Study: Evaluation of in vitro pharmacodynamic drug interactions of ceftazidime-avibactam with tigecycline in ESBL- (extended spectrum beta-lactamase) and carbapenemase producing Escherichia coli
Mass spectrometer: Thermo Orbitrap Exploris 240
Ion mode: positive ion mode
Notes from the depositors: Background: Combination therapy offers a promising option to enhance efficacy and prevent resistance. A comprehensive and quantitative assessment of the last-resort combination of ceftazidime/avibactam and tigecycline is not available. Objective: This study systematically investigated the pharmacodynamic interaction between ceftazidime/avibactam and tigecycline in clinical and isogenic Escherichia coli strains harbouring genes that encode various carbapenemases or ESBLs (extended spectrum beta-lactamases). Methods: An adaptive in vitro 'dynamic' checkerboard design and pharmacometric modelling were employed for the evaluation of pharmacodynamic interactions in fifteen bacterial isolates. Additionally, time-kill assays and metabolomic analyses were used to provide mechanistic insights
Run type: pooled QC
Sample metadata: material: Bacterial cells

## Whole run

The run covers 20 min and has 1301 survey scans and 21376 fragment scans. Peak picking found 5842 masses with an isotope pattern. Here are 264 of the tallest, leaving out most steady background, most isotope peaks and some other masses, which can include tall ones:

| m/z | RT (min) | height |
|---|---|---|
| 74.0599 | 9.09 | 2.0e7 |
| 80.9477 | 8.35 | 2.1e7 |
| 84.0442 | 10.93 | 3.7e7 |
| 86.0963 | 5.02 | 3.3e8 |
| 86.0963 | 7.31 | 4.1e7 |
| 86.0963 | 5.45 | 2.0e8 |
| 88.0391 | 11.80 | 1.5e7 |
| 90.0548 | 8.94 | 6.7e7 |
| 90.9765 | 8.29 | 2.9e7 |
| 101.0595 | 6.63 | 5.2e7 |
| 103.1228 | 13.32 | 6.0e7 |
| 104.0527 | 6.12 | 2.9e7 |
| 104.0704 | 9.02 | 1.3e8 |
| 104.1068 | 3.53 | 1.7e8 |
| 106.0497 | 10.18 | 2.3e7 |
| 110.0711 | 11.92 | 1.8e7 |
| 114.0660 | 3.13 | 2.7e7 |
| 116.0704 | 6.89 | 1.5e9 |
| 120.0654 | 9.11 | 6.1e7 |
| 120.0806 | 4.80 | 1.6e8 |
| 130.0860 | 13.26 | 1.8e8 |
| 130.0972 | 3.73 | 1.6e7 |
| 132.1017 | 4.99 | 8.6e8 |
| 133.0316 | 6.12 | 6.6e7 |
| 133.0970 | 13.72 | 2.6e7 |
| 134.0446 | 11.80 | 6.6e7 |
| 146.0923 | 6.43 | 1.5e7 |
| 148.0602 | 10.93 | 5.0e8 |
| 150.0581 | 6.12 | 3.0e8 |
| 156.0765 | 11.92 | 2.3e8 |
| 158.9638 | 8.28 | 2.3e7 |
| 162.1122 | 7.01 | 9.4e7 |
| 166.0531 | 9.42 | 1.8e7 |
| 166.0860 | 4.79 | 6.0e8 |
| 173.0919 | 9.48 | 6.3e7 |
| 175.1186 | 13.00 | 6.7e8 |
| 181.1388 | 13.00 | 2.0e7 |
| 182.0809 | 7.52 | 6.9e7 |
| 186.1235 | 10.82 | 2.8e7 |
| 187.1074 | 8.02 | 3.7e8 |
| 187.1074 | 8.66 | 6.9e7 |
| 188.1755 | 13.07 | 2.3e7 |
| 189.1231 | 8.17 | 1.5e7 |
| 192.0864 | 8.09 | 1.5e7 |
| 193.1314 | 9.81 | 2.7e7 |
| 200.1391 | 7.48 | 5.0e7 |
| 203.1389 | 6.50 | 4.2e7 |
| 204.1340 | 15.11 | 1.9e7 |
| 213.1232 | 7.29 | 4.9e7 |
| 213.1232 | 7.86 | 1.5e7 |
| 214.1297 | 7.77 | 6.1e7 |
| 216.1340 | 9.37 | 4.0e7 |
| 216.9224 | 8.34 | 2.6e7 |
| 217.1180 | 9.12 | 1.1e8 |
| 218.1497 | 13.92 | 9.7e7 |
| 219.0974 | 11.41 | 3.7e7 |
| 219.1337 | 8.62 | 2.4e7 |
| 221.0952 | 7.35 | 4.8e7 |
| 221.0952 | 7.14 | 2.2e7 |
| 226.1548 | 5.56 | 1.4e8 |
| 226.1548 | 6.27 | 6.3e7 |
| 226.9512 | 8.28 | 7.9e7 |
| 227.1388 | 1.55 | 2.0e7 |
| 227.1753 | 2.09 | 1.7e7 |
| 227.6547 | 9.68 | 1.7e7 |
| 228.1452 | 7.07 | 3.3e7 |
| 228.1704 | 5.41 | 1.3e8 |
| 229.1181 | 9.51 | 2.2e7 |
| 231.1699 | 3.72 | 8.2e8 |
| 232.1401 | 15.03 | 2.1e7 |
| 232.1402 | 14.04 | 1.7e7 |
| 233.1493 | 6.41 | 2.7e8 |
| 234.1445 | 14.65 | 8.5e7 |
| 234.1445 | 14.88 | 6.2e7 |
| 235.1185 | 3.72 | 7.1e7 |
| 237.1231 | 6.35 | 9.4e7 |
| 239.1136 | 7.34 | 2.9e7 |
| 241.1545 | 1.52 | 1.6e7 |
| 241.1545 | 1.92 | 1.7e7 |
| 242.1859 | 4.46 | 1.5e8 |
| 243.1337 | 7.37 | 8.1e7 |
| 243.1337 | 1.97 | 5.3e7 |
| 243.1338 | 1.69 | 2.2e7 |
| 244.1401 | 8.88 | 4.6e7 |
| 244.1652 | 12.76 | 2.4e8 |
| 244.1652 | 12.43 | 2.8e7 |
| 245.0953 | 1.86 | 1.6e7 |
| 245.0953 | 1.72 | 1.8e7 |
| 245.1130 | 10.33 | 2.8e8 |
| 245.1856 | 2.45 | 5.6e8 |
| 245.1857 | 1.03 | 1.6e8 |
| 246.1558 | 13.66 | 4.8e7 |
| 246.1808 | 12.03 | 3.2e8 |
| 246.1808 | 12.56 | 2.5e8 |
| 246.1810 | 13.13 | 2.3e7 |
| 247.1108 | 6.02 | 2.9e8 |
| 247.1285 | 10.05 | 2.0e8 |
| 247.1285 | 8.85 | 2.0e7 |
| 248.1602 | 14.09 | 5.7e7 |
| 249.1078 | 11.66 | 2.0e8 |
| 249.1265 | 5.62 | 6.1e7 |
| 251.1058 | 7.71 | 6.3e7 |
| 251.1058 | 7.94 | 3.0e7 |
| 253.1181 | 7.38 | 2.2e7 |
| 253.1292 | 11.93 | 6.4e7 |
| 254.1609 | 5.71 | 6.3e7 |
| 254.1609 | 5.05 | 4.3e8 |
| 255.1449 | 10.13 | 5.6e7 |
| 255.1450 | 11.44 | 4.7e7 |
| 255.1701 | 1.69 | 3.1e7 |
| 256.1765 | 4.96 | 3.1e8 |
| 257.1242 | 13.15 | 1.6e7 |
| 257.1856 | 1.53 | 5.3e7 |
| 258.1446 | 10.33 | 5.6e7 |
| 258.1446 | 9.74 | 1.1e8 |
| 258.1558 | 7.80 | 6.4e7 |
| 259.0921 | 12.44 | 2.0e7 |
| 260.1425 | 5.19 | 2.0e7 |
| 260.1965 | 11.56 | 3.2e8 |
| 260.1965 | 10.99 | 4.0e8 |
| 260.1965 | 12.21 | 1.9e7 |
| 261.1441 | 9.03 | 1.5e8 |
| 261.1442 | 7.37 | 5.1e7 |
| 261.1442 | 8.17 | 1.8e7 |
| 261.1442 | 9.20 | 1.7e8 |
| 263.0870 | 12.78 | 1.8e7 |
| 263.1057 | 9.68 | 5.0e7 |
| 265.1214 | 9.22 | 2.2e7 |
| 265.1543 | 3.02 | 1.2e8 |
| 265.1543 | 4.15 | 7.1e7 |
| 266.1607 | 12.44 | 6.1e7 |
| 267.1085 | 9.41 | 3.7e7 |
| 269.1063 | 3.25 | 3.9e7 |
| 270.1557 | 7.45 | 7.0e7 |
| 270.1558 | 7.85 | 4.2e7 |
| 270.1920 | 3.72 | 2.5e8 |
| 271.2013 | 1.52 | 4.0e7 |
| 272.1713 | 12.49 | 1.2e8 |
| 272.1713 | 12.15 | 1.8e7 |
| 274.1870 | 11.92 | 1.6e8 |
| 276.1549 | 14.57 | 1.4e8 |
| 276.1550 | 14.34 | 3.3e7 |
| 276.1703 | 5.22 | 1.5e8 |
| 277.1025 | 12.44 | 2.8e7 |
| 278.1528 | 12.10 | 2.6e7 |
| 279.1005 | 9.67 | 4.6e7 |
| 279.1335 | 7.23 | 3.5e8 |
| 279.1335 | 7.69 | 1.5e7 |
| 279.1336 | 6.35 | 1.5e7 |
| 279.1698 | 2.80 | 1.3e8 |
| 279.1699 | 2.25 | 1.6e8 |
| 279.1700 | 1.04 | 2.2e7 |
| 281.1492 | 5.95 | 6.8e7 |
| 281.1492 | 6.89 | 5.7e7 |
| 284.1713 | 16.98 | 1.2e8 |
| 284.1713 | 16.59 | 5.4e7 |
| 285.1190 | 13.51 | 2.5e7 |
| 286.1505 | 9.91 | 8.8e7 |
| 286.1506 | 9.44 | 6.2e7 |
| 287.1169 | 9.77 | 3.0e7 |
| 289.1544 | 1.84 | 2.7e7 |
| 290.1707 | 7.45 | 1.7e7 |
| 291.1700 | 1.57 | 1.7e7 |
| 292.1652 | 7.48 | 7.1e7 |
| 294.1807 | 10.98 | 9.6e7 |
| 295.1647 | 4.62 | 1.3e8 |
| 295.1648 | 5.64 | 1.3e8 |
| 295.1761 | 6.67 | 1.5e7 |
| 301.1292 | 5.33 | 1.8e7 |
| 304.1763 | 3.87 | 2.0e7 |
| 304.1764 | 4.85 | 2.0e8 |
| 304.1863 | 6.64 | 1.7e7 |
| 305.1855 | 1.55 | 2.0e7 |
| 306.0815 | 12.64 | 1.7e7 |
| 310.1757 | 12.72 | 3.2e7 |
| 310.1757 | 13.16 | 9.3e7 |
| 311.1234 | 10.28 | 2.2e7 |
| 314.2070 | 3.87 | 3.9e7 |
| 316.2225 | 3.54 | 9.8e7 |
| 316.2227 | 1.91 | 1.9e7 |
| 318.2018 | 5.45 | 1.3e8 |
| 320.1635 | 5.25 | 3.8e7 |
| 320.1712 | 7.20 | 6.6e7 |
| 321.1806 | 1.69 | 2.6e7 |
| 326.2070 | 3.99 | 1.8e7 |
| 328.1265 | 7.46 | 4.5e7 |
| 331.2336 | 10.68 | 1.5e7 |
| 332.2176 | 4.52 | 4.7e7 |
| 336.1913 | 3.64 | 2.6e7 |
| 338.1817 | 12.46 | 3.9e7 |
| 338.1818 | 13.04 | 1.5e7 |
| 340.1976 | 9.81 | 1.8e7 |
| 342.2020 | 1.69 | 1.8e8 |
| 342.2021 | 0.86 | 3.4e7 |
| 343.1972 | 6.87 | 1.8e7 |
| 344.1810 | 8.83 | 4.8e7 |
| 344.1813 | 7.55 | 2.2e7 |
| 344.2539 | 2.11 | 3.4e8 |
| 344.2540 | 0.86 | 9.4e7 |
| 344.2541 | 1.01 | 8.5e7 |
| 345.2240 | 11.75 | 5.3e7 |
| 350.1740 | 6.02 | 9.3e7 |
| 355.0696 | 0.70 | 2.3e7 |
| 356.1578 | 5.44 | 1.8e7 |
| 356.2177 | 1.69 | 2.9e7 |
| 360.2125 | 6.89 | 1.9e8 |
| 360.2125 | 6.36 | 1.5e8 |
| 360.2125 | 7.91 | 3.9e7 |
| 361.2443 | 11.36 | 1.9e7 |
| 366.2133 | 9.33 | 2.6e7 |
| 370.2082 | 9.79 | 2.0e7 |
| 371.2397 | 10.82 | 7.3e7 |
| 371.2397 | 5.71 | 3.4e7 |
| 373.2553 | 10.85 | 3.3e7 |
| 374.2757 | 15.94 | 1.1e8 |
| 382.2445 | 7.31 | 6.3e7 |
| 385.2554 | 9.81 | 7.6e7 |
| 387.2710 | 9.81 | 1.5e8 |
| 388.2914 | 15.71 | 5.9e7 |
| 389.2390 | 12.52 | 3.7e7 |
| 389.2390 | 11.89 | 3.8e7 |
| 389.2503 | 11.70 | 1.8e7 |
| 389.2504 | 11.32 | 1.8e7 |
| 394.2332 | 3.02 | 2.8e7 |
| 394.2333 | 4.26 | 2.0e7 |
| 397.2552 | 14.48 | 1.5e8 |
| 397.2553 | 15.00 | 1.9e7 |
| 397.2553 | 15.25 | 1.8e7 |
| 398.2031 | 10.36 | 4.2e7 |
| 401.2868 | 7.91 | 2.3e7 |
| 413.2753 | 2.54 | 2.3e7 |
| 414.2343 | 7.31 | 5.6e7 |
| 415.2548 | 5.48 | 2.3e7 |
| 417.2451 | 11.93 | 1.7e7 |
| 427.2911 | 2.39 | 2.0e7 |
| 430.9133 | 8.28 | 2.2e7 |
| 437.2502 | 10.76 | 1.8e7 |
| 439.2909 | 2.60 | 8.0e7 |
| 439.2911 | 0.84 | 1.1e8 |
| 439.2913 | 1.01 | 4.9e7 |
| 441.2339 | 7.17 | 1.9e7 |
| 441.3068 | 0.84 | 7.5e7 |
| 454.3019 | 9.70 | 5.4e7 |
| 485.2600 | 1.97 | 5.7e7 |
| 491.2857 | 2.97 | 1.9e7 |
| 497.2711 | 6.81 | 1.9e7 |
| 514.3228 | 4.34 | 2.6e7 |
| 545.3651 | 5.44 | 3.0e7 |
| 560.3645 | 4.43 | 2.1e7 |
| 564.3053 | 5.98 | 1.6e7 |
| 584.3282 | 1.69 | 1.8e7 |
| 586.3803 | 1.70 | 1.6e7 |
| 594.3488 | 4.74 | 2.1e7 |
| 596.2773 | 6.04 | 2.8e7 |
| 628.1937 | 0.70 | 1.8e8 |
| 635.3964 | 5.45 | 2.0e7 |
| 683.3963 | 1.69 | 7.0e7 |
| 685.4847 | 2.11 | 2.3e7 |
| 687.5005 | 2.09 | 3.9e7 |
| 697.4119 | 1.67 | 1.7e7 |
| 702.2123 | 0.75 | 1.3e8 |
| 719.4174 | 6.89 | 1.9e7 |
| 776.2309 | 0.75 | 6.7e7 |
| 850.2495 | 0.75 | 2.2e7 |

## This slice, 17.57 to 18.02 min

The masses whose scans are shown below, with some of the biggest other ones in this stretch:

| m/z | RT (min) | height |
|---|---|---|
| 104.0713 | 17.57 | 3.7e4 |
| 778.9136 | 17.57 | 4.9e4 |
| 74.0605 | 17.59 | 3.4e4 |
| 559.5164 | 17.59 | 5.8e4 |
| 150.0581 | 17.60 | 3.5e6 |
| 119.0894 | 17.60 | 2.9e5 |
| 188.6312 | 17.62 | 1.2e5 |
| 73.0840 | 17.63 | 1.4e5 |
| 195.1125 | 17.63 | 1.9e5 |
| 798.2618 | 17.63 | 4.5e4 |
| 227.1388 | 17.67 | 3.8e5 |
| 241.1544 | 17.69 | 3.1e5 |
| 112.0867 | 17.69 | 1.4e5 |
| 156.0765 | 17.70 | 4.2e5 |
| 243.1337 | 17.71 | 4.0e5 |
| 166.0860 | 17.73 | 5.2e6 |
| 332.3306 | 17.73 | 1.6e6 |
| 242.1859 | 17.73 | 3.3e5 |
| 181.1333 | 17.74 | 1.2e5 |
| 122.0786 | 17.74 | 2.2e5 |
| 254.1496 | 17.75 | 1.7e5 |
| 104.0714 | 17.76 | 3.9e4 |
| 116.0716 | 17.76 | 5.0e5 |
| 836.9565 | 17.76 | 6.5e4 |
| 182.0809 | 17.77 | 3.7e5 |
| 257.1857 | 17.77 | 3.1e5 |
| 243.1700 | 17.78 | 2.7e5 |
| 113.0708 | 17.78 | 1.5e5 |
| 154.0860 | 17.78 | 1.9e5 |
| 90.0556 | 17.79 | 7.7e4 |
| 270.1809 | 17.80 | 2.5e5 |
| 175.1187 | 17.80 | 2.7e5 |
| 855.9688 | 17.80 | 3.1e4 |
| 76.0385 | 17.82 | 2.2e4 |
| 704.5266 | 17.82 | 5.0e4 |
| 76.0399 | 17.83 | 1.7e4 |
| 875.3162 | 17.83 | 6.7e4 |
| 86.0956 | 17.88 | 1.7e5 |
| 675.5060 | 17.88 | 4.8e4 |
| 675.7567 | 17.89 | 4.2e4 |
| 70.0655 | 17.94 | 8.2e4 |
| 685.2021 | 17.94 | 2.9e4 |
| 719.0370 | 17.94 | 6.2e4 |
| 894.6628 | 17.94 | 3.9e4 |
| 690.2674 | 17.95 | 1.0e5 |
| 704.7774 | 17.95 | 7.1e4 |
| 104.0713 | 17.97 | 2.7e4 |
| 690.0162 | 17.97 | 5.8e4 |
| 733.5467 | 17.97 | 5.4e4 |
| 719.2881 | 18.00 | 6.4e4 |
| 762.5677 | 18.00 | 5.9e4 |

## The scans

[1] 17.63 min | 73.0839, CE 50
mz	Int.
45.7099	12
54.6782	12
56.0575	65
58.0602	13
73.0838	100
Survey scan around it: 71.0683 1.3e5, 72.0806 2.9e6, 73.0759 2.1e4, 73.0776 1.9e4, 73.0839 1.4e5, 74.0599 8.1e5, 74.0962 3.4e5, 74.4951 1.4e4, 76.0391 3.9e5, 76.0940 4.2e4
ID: Ion formula C4H10N+; adduct and structure open. What was isolated is the M+1 isotope of that ion.

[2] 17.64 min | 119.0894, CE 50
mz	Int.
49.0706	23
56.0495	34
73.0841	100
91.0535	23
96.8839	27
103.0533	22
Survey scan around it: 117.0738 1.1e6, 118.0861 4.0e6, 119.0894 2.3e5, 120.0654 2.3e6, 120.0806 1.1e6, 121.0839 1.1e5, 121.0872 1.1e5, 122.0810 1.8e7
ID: Neutral losses: CH2O2 to 73.0841. No confident formula. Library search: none.

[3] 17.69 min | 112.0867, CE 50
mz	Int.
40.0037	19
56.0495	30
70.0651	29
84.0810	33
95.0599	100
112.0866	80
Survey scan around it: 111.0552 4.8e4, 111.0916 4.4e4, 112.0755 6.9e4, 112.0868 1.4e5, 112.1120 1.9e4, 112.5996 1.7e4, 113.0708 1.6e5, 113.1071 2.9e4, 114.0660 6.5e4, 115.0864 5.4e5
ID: Ion C5H10N3+, likely [M+H]+ of C5H9N3; structure open. Estimated probability 0.84.
Chance of each structure for C5H9N3 [M+H]+:
  Betazole, NCCc1ccn[nH]1 11%
  something else 89%
Peaks:
  56.0495 C3H6N+ (loss of C2H4N2)
  70.0651 C4H8N+ (loss of CH2N2)
  95.0599 C5H7N2+ (loss of NH3)
  112.0866 precursor

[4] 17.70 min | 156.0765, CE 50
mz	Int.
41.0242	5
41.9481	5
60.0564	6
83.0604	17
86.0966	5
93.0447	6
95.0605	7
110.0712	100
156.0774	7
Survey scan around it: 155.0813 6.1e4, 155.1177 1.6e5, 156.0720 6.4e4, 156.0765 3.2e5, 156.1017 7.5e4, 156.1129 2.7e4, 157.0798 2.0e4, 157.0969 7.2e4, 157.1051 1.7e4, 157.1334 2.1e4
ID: Ion formula C6H10N3O2+; adduct and structure open. Estimated probability 1.00.
Peaks:
  83.0604 C4H7N2+ (loss of C2H3NO2)
  93.0447 C5H5N2+ (loss of CH5NO2)
  95.0605 C5H7N2+ (loss of CH3NO2)
  110.0712 C5H8N3+ (loss of CH2O2)
  156.0774 precursor

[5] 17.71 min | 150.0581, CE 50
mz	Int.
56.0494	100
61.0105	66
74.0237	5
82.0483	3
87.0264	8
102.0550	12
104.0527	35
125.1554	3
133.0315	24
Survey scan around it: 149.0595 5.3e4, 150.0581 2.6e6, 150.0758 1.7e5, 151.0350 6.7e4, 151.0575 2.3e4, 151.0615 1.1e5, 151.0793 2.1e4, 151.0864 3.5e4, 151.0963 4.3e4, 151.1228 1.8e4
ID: [M+H]+ of Methionine (C5H11NO2S); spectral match. CSCCC(N)C(=O)O.
Peaks:
  56.0494 C3H6N+ (loss of C2H6O2S)
  61.0105 C2H5S+ (loss of C3H7NO2)
  74.0237 C2H4NO2+ (loss of C3H8S)
  87.0264 C4H7S+ (loss of CH5NO2)
  102.0550 C4H8NO2+ (loss of CH4S)
  104.0527 C4H10NS+ (loss of CH2O2)
  133.0315 C5H9O2S+ (loss of NH3)

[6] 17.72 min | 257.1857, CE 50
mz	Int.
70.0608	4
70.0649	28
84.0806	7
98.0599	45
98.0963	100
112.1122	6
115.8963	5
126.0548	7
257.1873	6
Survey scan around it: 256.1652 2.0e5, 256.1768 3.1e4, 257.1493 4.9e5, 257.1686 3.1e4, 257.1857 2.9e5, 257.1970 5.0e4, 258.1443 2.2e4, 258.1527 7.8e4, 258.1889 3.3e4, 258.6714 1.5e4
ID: Ion formula C13H25N2O3+; adduct and structure open. Estimated probability 0.92.
Peaks:
  70.0649 C4H8N+
  84.0806 C5H10N+
  98.0599 C5H8NO+
  98.0963 C6H12N+
  112.1122 C7H14N+
  126.0548 C6H8NO2+
  257.1873 precursor

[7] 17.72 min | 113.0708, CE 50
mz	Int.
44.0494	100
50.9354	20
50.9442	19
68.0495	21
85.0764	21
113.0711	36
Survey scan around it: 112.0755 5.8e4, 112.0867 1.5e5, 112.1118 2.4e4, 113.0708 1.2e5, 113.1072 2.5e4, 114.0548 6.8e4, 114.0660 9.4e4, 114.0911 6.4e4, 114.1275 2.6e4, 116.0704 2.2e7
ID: Ion formula C5H9N2O+; adduct and structure open. Estimated probability 0.99.
Peaks:
  44.0494 C2H6N+ (loss of C3H3NO)
  68.0495 C4H6N+ (loss of CH3NO)
  85.0764 C4H9N2+ (loss of CO)
  113.0711 precursor

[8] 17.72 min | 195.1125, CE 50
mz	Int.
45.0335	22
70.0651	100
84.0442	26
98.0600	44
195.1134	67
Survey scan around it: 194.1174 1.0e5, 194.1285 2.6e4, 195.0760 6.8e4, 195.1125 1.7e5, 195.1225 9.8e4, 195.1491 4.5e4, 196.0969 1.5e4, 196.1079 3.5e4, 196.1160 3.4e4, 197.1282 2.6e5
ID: Ion C10H15N2O2+, likely [M+H]+ of C10H14N2O2; structure open. Estimated probability 0.92.
Chance of each structure for C10H14N2O2 [M+H]+:
  O=C1C2CCCN2C(=O)C2CCCN12 40%
  something else 60%
Peaks:
  45.0335 C2H5O+
  70.0651 C4H8N+
  84.0442 C4H6NO+
  98.0600 C5H8NO+ (loss of C5H7NO)
  195.1134 precursor

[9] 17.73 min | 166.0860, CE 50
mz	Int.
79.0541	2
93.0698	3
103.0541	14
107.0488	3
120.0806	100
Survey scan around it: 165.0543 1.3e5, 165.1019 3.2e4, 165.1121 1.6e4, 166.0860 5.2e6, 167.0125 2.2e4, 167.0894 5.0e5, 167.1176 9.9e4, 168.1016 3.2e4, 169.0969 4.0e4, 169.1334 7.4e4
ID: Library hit: Phenylalanine; C9H11NO2; [M+H]+; OC(=O)C(N)Cc1ccccc1.
Peaks:
  79.0541 C6H7+ (loss of C3H5NO2)
  93.0698 C7H9+ (loss of C2H3NO2)
  103.0541 C8H7+ (loss of CH5NO2)
  107.0488 C7H7O+ (loss of C2H5NO)
  120.0806 C8H10N+ (loss of CH2O2)

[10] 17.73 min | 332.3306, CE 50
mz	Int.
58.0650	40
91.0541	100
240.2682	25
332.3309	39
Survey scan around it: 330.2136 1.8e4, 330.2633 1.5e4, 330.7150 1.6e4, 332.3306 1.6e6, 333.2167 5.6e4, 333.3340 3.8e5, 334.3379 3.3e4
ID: Ion formula C23H42N+; adduct and structure open. Estimated probability 1.00.
Peaks:
  58.0650 C3H8N+
  91.0541 C7H7+
  240.2682 C16H34N+ (loss of C7H8)
  332.3309 precursor

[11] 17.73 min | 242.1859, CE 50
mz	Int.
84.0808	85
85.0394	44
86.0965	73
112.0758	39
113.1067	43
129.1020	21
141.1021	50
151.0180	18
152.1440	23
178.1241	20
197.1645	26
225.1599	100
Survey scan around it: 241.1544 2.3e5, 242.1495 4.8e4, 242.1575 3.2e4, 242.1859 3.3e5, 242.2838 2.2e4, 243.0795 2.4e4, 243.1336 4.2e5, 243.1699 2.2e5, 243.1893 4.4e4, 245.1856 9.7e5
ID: Ion C12H24N3O2+, likely [M+H]+ of C12H23N3O2; structure open. Estimated probability 0.74.
Chance of each structure for C12H23N3O2 [M+H]+:
  3-(4-aminobutyl)-6-(2-methylpropyl)piperazine-2,5-dione, CC(C)CC1NC(=O)C(CCCCN)NC1=O 34%
  3-(4-aminobutyl)-6-[(2S)-butan-2-yl]piperazine-2,5-dione, CCC(C)C1NC(=O)C(CCCCN)NC1=O (in silico) 12%
  something else 54%
Peaks:
  84.0808 C5H10N+
  85.0394 C3H5N2O+
  86.0965 C5H12N+
  112.0758 C6H10NO+
  113.1067 C6H13N2+
  129.1020 C6H13N2O+
  141.1021 C7H13N2O+
  152.1440 C10H18N+ (loss of C2H6N2O2)
  197.1645 C11H21N2O+ (loss of CH3NO)
  225.1599 C12H21N2O2+ (loss of NH3)

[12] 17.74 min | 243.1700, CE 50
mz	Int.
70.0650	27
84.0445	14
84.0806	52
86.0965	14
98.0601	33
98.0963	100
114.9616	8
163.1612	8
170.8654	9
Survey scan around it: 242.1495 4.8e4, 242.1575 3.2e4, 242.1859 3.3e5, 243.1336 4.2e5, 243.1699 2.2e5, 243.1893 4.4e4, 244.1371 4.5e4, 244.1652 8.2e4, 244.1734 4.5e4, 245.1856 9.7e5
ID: Ion formula C12H23N2O3+; adduct and structure open. Estimated probability 0.96.
Peaks:
  70.0650 C4H8N+
  84.0445 C4H6NO+
  84.0806 C5H10N+
  86.0965 C5H12N+
  98.0601 C5H8NO+
  98.0963 C6H12N+

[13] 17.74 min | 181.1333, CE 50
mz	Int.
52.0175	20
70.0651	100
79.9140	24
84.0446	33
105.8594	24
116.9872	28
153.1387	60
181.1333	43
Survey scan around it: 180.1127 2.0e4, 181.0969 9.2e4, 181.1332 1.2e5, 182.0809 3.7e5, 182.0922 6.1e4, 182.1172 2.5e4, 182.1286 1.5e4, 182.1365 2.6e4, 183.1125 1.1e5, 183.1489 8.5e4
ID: Ion formula C10H17N2O+; adduct and structure open. Estimated probability 1.00.
Peaks:
  52.0175 C3H2N+
  70.0651 C4H8N+
  84.0446 C4H6NO+ (loss of C6H11N)
  153.1387 C9H17N2+ (loss of CO)
  181.1333 precursor

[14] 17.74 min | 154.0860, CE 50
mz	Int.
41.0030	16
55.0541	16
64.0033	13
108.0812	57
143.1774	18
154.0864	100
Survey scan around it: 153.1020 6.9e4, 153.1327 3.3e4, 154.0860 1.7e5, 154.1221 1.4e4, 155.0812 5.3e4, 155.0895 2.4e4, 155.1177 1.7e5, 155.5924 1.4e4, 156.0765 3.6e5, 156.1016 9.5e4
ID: Ion formula C8H12NO2+; adduct and structure open. Estimated probability 0.99.
Peaks:
  41.0030 C2HO+
  55.0541 C4H7+ (loss of C4H5NO2)
  108.0812 C7H10N+ (loss of CH2O2)
  154.0864 precursor

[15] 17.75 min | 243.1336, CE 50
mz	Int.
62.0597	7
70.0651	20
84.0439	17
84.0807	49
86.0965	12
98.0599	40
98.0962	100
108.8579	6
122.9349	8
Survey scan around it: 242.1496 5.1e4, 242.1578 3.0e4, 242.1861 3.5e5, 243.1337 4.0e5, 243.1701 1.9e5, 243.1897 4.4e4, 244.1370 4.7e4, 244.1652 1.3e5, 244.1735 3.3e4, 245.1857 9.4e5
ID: Ion formula C11H19N2O4+; adduct and structure open. Estimated probability 0.99.
Peaks:
  62.0597 C2H8NO+
  70.0651 C4H8N+
  84.0439 C4H6NO+
  84.0807 C5H10N+
  86.0965 C5H12N+
  98.0599 C5H8NO+
  98.0962 C6H12N+

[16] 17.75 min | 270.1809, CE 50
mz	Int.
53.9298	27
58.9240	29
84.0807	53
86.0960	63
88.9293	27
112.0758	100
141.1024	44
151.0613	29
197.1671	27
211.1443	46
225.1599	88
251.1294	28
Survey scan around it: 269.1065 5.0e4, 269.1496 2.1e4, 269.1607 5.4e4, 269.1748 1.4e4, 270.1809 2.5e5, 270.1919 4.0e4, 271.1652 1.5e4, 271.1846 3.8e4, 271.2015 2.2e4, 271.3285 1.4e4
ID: Ion formula C13H24N3O3+; adduct and structure open. Estimated probability 0.94.
Peaks:
  84.0807 C5H10N+
  86.0960 C5H12N+
  112.0758 C6H10NO+
  141.1024 C7H13N2O+
  211.1443 C11H19N2O2+ (loss of C2H5NO)
  225.1599 C12H21N2O2+ (loss of CH3NO)

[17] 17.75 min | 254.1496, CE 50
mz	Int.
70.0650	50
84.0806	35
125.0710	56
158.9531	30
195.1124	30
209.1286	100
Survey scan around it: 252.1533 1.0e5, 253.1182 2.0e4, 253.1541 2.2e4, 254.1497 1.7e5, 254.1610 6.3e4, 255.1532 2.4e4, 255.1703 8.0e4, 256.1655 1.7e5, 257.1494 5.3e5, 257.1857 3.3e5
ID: Ion formula C12H20N3O3+; adduct and structure open. Estimated probability 0.92.
Peaks:
  70.0650 C4H8N+
  84.0806 C5H10N+
  125.0710 C6H9N2O+
  195.1124 C10H15N2O2+ (loss of C2H5NO)
  209.1286 C11H17N2O2+ (loss of CH3NO)

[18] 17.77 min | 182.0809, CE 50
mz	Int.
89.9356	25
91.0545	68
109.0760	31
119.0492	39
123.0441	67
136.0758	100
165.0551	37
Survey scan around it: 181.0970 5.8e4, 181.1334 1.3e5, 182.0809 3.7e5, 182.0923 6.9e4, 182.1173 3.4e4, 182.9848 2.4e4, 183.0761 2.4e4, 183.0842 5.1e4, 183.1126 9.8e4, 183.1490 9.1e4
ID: Neutral formula C9H11NO3 ([M+H]+); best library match Tyrosine, SMILES NC(Cc1ccc(O)cc1)C(=O)O.
Peaks:
  91.0545 C7H7+ (loss of C2H5NO3)
  119.0492 C8H7O+ (loss of CH5NO2)
  123.0441 C7H7O2+ (loss of C2H5NO)
  136.0758 C8H10NO+ (loss of CH2O2)
  165.0551 C9H9O3+ (loss of NH3)

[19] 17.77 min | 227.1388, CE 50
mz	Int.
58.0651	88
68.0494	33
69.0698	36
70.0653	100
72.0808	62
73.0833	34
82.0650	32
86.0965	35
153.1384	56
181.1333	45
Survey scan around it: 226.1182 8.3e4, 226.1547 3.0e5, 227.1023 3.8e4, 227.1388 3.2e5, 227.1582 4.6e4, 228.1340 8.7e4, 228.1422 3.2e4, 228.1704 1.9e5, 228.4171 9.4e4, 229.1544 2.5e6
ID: Ion C11H19N2O3+, likely [M+H]+ of C11H18N2O3; structure open. Estimated probability 0.97.
Chance of each structure for C11H18N2O3 [M+H]+:
  cyclo(L-Leu-L-4-Hyp), CC(C)CC1NC(=O)C2CC(O)CN2C1=O 12%
  CC(C)CC1NC(=O)C2C(O)CCN2C1=O 10%
  CCC(C)C1NC(=O)C2C(O)CCN2C1=O 7%
  CCC(C)C1NC(=O)C2CCC(O)N2C1=O 4%
  Staphyloamide A, CCC(C)C1NC(=O)C2(O)CCCN2C1=O 4%
  something else 63%
Peaks:
  58.0651 C3H8N+
  68.0494 C4H6N+
  69.0698 C5H9+
  70.0653 C4H8N+
  72.0808 C4H10N+
  82.0650 C5H8N+
  86.0965 C5H12N+
  153.1384 C9H17N2+ (loss of C2H2O3)
  181.1333 C10H17N2O+ (loss of CH2O2)

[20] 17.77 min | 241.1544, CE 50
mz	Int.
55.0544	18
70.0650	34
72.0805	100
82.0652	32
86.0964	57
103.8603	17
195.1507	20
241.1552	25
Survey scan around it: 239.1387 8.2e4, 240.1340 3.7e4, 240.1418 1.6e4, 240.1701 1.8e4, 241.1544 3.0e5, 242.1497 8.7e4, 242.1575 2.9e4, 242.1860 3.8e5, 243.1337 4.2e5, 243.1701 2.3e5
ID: Ion formula C12H21N2O3+; adduct and structure open. Estimated probability 1.00. Class: Carboxylic acids and derivatives.
Peaks:
  55.0544 C4H7+
  70.0650 C4H8N+
  72.0805 C4H10N+
  82.0652 C5H8N+
  86.0964 C5H12N+
  241.1552 precursor

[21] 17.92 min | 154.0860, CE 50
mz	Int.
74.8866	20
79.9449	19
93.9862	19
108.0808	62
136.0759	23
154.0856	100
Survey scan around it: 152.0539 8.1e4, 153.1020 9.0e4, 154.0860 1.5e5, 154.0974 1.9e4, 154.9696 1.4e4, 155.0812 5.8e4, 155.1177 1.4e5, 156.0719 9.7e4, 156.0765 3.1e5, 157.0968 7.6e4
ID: Ion C8H12NO2+, likely [M+H]+ of C8H11NO2; structure open. Estimated probability 0.75.
Peaks:
  108.0808 C7H10N+ (loss of CH2O2)
  136.0759 C8H10NO+ (loss of H2O)
  154.0856 precursor

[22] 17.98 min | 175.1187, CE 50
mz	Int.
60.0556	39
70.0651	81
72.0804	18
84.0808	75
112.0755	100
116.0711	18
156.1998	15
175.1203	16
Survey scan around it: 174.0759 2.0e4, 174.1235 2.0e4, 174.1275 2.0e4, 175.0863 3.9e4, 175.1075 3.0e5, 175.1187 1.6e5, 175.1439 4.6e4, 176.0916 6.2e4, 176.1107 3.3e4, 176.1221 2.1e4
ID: [M+H]+ of C6H14N4O2, probably Arginine, NC(N)=NCCCC(N)C(=O)O. Estimated probability 0.78. Class: Carboxylic acids and derivatives. The spectrum may be mixed.
Chance of each structure for C6H14N4O2 [M+H]+:
  Arginine, NC(N)=NCCCC(N)C(=O)O 78%
  something else 22%
Peaks:
  70.0651 C4H8N+
  72.0804 C4H10N+
  84.0808 C5H10N+ (loss of CH5N3O2)
  116.0711 C5H10NO2+ (piece *CCCC(N)C(=O)O)
  175.1203 precursor

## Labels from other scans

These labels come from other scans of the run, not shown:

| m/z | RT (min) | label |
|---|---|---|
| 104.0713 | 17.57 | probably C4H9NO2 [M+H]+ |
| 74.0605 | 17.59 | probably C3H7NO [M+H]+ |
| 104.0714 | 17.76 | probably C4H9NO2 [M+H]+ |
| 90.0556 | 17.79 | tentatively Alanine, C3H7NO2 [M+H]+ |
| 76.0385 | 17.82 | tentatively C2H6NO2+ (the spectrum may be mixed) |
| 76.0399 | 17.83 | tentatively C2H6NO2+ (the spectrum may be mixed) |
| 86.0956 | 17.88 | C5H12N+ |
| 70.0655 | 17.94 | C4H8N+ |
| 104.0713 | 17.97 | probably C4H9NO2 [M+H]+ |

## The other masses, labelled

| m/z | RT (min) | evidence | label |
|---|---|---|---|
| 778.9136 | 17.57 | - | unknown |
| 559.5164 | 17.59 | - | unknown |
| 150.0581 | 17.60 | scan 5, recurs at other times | putatively Methionine, C5H11NO2S [M+H]+ (perhaps background, or a peak's tail) |
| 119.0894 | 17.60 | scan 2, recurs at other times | unknown (perhaps background, or a peak's tail) |
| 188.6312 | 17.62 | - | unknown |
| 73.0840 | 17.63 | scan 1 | perhaps an isotope peak of C4H10N+ |
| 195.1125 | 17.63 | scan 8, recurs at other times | probably C10H14N2O2 [M+H]+ (perhaps background, or a peak's tail) |
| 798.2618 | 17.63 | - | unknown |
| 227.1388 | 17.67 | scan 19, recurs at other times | probably C11H18N2O3 [M+H]+ (perhaps background, or a peak's tail) |
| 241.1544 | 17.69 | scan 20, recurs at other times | C12H21N2O3+ (perhaps background, or a peak's tail) |
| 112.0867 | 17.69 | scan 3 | probably C5H9N3 [M+H]+ |
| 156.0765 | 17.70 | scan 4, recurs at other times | C6H10N3O2+ (perhaps background, or a peak's tail) |
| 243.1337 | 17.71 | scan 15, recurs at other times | C11H19N2O4+ (perhaps background, or a peak's tail) |
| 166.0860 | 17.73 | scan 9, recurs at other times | putatively Phenylalanine, C9H11NO2 [M+H]+ (perhaps background, or a peak's tail) |
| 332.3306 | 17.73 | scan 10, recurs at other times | C23H42N+ (perhaps background, or a peak's tail) |
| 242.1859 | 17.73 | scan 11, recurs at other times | probably C12H23N3O2 [M+H]+ (perhaps background, or a peak's tail) |
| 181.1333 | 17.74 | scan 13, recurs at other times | C10H17N2O+ (perhaps background, or a peak's tail) |
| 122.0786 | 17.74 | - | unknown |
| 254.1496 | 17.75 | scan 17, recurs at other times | C12H20N3O3+ (perhaps background, or a peak's tail) |
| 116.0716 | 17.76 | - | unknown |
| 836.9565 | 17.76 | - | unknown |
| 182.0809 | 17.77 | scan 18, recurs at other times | putatively Tyrosine, C9H11NO3 [M+H]+ (perhaps background, or a peak's tail) |
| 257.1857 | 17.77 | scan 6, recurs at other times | C13H25N2O3+ (perhaps background, or a peak's tail) |
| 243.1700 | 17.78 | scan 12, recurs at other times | C12H23N2O3+ (perhaps background, or a peak's tail) |
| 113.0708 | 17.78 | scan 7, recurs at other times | C5H9N2O+ (perhaps background, or a peak's tail) |
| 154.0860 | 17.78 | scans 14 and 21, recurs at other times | probably C8H11NO2 [M+H]+ (perhaps background, or a peak's tail) |
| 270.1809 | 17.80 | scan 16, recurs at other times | C13H24N3O3+ (perhaps background, or a peak's tail) |
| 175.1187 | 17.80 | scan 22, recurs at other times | likely Arginine, C6H14N4O2 [M+H]+ (the spectrum may be mixed) (perhaps background, or a peak's tail) |
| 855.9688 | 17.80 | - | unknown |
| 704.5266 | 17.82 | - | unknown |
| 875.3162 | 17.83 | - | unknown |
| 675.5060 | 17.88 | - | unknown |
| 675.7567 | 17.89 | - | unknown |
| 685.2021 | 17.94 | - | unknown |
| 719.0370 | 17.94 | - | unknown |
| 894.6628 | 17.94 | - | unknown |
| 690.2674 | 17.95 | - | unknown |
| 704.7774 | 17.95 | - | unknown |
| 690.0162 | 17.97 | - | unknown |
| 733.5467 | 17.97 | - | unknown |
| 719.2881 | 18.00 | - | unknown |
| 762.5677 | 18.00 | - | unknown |